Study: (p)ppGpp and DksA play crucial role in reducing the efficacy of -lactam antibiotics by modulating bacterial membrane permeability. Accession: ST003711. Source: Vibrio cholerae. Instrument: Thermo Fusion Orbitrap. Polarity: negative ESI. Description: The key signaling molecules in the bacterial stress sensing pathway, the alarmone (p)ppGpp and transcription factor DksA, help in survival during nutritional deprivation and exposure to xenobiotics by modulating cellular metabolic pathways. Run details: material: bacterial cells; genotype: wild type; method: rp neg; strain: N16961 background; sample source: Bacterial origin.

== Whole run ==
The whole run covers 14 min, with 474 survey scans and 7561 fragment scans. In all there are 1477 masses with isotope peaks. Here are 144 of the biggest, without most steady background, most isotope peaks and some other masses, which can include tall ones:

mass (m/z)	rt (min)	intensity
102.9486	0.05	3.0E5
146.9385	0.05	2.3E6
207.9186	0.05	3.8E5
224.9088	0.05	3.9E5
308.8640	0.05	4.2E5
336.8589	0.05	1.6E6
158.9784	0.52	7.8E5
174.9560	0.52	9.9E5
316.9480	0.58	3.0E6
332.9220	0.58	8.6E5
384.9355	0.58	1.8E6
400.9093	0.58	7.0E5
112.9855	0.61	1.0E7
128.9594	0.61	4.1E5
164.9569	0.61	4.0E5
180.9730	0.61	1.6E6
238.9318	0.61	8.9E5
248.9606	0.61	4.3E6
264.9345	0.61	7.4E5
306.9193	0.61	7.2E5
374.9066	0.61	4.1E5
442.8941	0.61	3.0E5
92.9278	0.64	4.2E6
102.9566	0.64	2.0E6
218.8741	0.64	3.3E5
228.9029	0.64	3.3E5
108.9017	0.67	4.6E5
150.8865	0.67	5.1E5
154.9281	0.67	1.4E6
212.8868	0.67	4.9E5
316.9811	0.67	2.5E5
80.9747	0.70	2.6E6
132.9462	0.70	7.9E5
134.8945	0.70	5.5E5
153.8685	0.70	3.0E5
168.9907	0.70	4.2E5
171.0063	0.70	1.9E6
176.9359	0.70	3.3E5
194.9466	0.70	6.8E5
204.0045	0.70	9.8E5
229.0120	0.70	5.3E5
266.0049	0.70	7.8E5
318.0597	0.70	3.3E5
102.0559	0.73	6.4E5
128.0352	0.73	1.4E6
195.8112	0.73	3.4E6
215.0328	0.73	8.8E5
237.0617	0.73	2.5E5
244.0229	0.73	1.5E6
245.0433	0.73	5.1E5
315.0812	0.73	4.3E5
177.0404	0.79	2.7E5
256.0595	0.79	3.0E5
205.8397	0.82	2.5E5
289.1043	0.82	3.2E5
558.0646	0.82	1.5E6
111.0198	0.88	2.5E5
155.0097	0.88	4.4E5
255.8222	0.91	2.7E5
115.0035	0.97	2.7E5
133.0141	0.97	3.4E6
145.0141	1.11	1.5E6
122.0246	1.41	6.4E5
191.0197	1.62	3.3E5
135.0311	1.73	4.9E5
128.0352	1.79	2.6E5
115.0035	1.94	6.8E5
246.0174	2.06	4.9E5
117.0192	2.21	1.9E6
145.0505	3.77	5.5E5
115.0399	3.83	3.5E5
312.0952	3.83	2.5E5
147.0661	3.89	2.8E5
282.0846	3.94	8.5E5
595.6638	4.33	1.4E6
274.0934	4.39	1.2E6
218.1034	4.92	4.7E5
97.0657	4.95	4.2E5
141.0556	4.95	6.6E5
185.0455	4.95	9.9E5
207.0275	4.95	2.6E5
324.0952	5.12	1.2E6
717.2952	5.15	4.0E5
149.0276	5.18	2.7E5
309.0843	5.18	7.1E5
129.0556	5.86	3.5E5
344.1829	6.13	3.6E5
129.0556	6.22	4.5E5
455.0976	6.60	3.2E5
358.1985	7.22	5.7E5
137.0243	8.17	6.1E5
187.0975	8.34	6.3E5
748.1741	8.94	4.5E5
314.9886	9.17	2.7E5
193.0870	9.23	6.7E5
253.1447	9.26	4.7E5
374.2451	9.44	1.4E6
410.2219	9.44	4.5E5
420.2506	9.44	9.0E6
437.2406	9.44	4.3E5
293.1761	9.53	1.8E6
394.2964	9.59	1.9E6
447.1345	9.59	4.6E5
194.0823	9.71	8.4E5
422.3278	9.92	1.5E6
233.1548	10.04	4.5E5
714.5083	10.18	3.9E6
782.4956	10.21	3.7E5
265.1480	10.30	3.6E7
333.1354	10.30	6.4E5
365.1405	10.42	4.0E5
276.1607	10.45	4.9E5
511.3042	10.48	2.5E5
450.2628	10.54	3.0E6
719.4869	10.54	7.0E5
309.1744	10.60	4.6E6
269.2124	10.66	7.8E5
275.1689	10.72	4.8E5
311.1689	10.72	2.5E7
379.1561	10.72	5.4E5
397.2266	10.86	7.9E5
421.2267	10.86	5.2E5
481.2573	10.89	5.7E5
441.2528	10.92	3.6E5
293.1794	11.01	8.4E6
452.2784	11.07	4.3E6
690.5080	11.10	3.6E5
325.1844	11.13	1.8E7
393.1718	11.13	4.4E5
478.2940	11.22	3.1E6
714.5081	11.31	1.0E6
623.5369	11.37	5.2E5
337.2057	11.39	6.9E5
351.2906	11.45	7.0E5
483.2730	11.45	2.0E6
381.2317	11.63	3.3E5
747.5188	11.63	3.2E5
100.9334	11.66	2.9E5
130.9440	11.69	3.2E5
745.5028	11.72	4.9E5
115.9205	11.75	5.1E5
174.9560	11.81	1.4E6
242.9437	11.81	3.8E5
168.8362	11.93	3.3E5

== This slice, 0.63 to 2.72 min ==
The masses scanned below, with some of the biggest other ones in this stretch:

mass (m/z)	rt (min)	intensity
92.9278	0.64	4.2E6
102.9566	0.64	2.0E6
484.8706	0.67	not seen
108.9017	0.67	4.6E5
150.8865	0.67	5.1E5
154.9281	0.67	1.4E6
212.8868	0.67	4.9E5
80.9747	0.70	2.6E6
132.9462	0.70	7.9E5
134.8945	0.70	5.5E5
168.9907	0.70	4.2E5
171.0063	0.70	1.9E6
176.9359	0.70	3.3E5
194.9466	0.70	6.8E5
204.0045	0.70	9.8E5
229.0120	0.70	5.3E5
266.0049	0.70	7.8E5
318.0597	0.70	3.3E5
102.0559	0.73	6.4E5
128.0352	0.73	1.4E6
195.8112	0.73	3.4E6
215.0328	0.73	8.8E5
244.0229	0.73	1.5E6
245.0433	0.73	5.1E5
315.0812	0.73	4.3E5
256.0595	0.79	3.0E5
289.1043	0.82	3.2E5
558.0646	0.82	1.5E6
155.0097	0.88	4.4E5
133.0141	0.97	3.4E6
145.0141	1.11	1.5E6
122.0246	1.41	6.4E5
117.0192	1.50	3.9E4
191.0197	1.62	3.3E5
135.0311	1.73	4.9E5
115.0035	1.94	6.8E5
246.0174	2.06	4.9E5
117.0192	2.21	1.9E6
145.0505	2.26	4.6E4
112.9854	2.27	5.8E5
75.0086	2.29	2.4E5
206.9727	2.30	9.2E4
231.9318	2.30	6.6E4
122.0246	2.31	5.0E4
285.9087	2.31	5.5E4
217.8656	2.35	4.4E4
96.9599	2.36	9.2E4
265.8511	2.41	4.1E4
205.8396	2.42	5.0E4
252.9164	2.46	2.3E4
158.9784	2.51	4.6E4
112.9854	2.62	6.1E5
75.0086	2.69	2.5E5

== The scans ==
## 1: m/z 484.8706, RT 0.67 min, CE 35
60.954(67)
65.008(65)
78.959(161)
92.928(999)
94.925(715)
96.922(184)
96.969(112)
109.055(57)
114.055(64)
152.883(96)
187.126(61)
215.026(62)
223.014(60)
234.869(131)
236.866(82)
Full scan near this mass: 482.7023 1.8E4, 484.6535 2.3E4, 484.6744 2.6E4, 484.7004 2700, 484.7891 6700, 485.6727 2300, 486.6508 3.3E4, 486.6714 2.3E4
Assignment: Likely inorganic or metal-containing ion. (p = 0.65)

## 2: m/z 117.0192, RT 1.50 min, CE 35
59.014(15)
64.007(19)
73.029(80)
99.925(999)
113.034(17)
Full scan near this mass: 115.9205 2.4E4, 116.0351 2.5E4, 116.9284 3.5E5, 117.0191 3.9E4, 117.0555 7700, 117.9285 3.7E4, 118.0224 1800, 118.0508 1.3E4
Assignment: Likely formula C4H6O4 ([M-H]-, ion C4H5O4-). Some main peaks are unassigned, so the spectrum may be mixed. The spectrum may be mixed.

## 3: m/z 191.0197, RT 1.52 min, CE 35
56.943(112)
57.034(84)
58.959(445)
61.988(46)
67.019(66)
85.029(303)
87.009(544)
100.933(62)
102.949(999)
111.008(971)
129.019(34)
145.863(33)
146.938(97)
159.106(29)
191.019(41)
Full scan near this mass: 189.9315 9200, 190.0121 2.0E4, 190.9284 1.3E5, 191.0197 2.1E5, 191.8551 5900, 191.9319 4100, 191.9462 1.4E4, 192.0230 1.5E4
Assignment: C6H8O7, seen as [M-H]-; assigned to Citric acid, O=C(O)CC(O)(CC(=O)O)C(=O)O. (p = 0.95). Class: Carboxylic acids and derivatives.
Annotated peaks: 191.019 C6H7O7- precursor; 111.008 C5H3O3- loss of CH4O4; 87.009 C3H3O3- loss of C3H4O4; 85.029 C4H5O2- loss of C2H2O5; 67.019 C4H3O- loss of C2H4O6; 57.034 C3H5O- loss of C3H2O6
Chance of each structure for C6H8O7 [M-H]-: 0.95 Citric acid, O=C(O)CC(O)(CC(=O)O)C(=O)O; 0.05 not listed

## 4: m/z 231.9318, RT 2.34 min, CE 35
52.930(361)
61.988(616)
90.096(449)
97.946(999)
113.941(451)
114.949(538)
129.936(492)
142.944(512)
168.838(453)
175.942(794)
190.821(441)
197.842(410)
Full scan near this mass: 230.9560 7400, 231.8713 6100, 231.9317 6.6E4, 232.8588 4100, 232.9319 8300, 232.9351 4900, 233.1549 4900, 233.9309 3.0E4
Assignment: Likely inorganic or metal-containing ion. (p = 0.80)

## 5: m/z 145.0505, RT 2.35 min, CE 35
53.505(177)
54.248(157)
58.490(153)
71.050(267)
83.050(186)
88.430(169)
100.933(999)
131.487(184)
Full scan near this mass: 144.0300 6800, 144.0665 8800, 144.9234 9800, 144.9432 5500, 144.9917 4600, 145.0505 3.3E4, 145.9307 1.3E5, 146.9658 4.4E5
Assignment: Ion formula probably C6H9O4-. Some main peaks are unassigned, so the spectrum may be mixed.

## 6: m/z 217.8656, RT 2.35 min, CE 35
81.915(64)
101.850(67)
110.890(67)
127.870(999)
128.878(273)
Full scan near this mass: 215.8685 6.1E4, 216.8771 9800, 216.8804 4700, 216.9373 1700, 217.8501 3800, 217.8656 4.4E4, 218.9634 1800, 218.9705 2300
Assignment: Likely inorganic or metal-containing ion. (p = 0.65)

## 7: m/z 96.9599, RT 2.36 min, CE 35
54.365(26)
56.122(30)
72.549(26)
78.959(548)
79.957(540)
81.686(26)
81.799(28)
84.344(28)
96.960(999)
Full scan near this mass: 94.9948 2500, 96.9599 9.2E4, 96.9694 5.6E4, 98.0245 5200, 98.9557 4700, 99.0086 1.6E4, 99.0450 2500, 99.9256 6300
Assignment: Likely inorganic or metal-containing ion. This scan alone may not settle the call. (p = 0.78)

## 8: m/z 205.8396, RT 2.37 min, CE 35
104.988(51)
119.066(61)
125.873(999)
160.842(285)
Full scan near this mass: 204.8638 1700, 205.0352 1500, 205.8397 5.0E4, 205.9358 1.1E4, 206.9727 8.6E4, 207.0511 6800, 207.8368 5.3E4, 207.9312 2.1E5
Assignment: Likely inorganic or metal-containing ion. (p = 0.65)

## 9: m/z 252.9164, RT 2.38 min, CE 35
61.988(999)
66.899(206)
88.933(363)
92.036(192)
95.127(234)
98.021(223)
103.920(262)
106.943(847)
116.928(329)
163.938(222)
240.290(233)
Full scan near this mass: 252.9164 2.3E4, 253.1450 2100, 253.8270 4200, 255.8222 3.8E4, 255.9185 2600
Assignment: Likely inorganic or metal-containing ion. (p = 0.80)

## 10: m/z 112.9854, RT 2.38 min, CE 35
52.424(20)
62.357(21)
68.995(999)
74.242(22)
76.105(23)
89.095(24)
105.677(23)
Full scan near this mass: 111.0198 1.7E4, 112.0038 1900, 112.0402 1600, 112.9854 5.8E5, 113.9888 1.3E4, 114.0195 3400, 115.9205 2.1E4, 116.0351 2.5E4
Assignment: [M-H]- of C2HF3O2; best candidate, uncertain: Trifluoroacetic acid, O=C(O)C(F)(F)F. (p = 0.56). Class: Carboxylic acids and derivatives.
Annotated peaks: 68.995 CF3- loss of CO2
Chance of each structure for C2HF3O2 [M-H]-: 0.56 Trifluoroacetic acid, O=C(O)C(F)(F)F; 0.44 not listed

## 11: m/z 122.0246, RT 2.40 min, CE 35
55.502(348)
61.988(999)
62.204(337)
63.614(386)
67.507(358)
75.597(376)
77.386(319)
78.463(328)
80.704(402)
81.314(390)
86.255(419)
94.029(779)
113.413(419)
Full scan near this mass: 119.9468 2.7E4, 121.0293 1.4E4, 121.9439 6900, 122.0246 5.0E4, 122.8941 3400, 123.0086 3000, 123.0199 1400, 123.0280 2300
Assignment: Ion formula probably C6H4NO2-. Some main peaks are unassigned, so the spectrum may be mixed.

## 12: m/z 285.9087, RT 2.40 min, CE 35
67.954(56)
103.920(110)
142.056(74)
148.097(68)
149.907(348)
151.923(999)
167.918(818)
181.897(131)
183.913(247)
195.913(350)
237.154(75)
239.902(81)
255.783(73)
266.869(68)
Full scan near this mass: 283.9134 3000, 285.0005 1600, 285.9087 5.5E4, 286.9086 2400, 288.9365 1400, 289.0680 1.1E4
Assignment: Likely inorganic or metal-containing ion. (p = 0.80)

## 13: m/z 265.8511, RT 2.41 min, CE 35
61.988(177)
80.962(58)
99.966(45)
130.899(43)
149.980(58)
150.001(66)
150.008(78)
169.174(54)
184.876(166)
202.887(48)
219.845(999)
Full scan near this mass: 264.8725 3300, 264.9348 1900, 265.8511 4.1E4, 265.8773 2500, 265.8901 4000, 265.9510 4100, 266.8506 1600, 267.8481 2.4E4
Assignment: Likely inorganic or metal-containing ion. (p = 0.80)

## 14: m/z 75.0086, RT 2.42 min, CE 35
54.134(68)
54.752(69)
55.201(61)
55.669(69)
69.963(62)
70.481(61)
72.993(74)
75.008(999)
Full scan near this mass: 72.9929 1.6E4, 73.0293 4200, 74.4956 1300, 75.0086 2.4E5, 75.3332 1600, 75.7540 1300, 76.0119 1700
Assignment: Composition C2H3O3-; not identified further. This scan alone may not settle the call.

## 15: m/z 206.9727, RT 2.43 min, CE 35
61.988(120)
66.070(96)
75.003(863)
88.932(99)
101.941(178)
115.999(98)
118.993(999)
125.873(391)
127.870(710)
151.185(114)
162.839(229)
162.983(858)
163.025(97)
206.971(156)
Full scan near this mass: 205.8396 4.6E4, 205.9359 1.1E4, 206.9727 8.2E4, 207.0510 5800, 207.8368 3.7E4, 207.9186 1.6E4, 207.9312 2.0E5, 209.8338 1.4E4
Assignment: Likely inorganic or metal-containing ion. (p = 0.80)

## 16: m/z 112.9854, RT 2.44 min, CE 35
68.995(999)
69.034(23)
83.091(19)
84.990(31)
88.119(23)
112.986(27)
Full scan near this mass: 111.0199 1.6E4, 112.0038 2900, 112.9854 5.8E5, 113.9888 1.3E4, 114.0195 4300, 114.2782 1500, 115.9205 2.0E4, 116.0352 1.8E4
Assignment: [M-H]- of C2HF3O2, probably Trifluoroacetic acid, O=C(O)C(F)(F)F. (p = 0.81). Class: Carboxylic acids and derivatives.
Annotated peaks: 112.986 C2F3O2- precursor; 68.995 CF3- loss of CO2
Chance of each structure for C2HF3O2 [M-H]-: 0.81 Trifluoroacetic acid, O=C(O)C(F)(F)F; 0.19 not listed

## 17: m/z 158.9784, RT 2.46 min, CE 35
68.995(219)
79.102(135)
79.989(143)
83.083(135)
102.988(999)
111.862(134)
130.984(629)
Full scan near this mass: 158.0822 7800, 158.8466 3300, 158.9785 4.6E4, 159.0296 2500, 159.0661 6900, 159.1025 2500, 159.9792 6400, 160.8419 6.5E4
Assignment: Probably not a sample metabolite as such: magnesium adduct ion, MgC3H3O6-. This scan alone may not settle the call. (p = 0.84)

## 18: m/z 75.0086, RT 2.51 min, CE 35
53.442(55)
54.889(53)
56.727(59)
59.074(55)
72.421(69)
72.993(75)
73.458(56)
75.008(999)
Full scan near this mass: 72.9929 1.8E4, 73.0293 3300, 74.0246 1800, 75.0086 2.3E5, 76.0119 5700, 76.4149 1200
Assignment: Composition C2H3O3-; not identified further. This scan alone may not settle the call.

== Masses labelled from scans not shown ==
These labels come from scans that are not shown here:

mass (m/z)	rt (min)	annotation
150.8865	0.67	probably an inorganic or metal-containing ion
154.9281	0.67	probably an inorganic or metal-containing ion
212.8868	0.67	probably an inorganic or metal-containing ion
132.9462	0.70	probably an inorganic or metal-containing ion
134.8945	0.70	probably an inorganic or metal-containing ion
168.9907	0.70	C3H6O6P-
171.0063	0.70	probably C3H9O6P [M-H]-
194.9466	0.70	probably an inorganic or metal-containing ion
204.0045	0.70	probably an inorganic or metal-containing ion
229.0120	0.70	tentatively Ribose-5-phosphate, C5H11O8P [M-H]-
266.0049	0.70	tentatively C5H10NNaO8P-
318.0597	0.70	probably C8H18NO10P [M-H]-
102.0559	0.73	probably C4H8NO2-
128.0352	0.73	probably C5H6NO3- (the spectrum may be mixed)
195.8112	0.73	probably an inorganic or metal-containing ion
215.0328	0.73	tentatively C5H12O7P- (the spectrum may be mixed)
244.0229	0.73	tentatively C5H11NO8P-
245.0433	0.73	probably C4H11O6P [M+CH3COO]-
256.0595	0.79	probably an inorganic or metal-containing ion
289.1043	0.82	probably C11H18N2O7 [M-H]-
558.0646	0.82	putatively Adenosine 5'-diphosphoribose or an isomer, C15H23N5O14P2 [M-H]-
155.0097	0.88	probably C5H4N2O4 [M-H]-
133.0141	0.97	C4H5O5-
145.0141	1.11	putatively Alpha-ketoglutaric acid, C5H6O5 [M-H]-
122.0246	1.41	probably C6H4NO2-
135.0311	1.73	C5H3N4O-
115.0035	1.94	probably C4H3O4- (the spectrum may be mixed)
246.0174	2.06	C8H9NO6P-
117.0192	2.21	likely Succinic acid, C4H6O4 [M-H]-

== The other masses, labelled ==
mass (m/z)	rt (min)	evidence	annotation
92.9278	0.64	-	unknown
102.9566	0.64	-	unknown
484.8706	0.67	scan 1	probably an inorganic or metal-containing ion (not in the survey scan, so doubtful)
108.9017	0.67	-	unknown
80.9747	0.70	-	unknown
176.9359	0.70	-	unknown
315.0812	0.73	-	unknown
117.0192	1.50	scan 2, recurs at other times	probably C4H6O4 [M-H]- (the spectrum may be mixed) (perhaps background, or a peak's tail)
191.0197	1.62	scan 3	Citric acid, C6H8O7 [M-H]-
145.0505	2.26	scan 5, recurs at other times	tentatively C6H9O4- (the spectrum may be mixed) (perhaps background, or a peak's tail)
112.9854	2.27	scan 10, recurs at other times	tentatively Trifluoroacetic acid, C2HF3O2 [M-H]-, usually a lab contaminant (perhaps background, or a peak's tail)
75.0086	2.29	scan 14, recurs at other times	probably C2H3O3- (perhaps background, or a peak's tail)
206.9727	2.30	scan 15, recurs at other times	probably an inorganic or metal-containing ion (perhaps background, or a peak's tail)
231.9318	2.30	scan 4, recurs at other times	probably an inorganic or metal-containing ion (perhaps background, or a peak's tail)
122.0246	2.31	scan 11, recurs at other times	tentatively C6H4NO2- (the spectrum may be mixed) (perhaps background, or a peak's tail)
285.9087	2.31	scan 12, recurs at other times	probably an inorganic or metal-containing ion (perhaps background, or a peak's tail)
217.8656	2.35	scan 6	probably an inorganic or metal-containing ion
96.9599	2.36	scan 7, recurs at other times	probably an inorganic or metal-containing ion (perhaps background, or a peak's tail)
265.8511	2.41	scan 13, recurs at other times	probably an inorganic or metal-containing ion (perhaps background, or a peak's tail)
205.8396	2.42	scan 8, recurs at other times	probably an inorganic or metal-containing ion (perhaps background, or a peak's tail)
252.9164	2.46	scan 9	probably an inorganic or metal-containing ion
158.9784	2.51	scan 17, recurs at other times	probably a magnesium adduct ion (perhaps background, or a peak's tail)
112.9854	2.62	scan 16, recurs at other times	likely Trifluoroacetic acid, C2HF3O2 [M-H]-, usually a lab contaminant (perhaps background, or a peak's tail)
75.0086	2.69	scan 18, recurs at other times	probably C2H3O3- (perhaps background, or a peak's tail)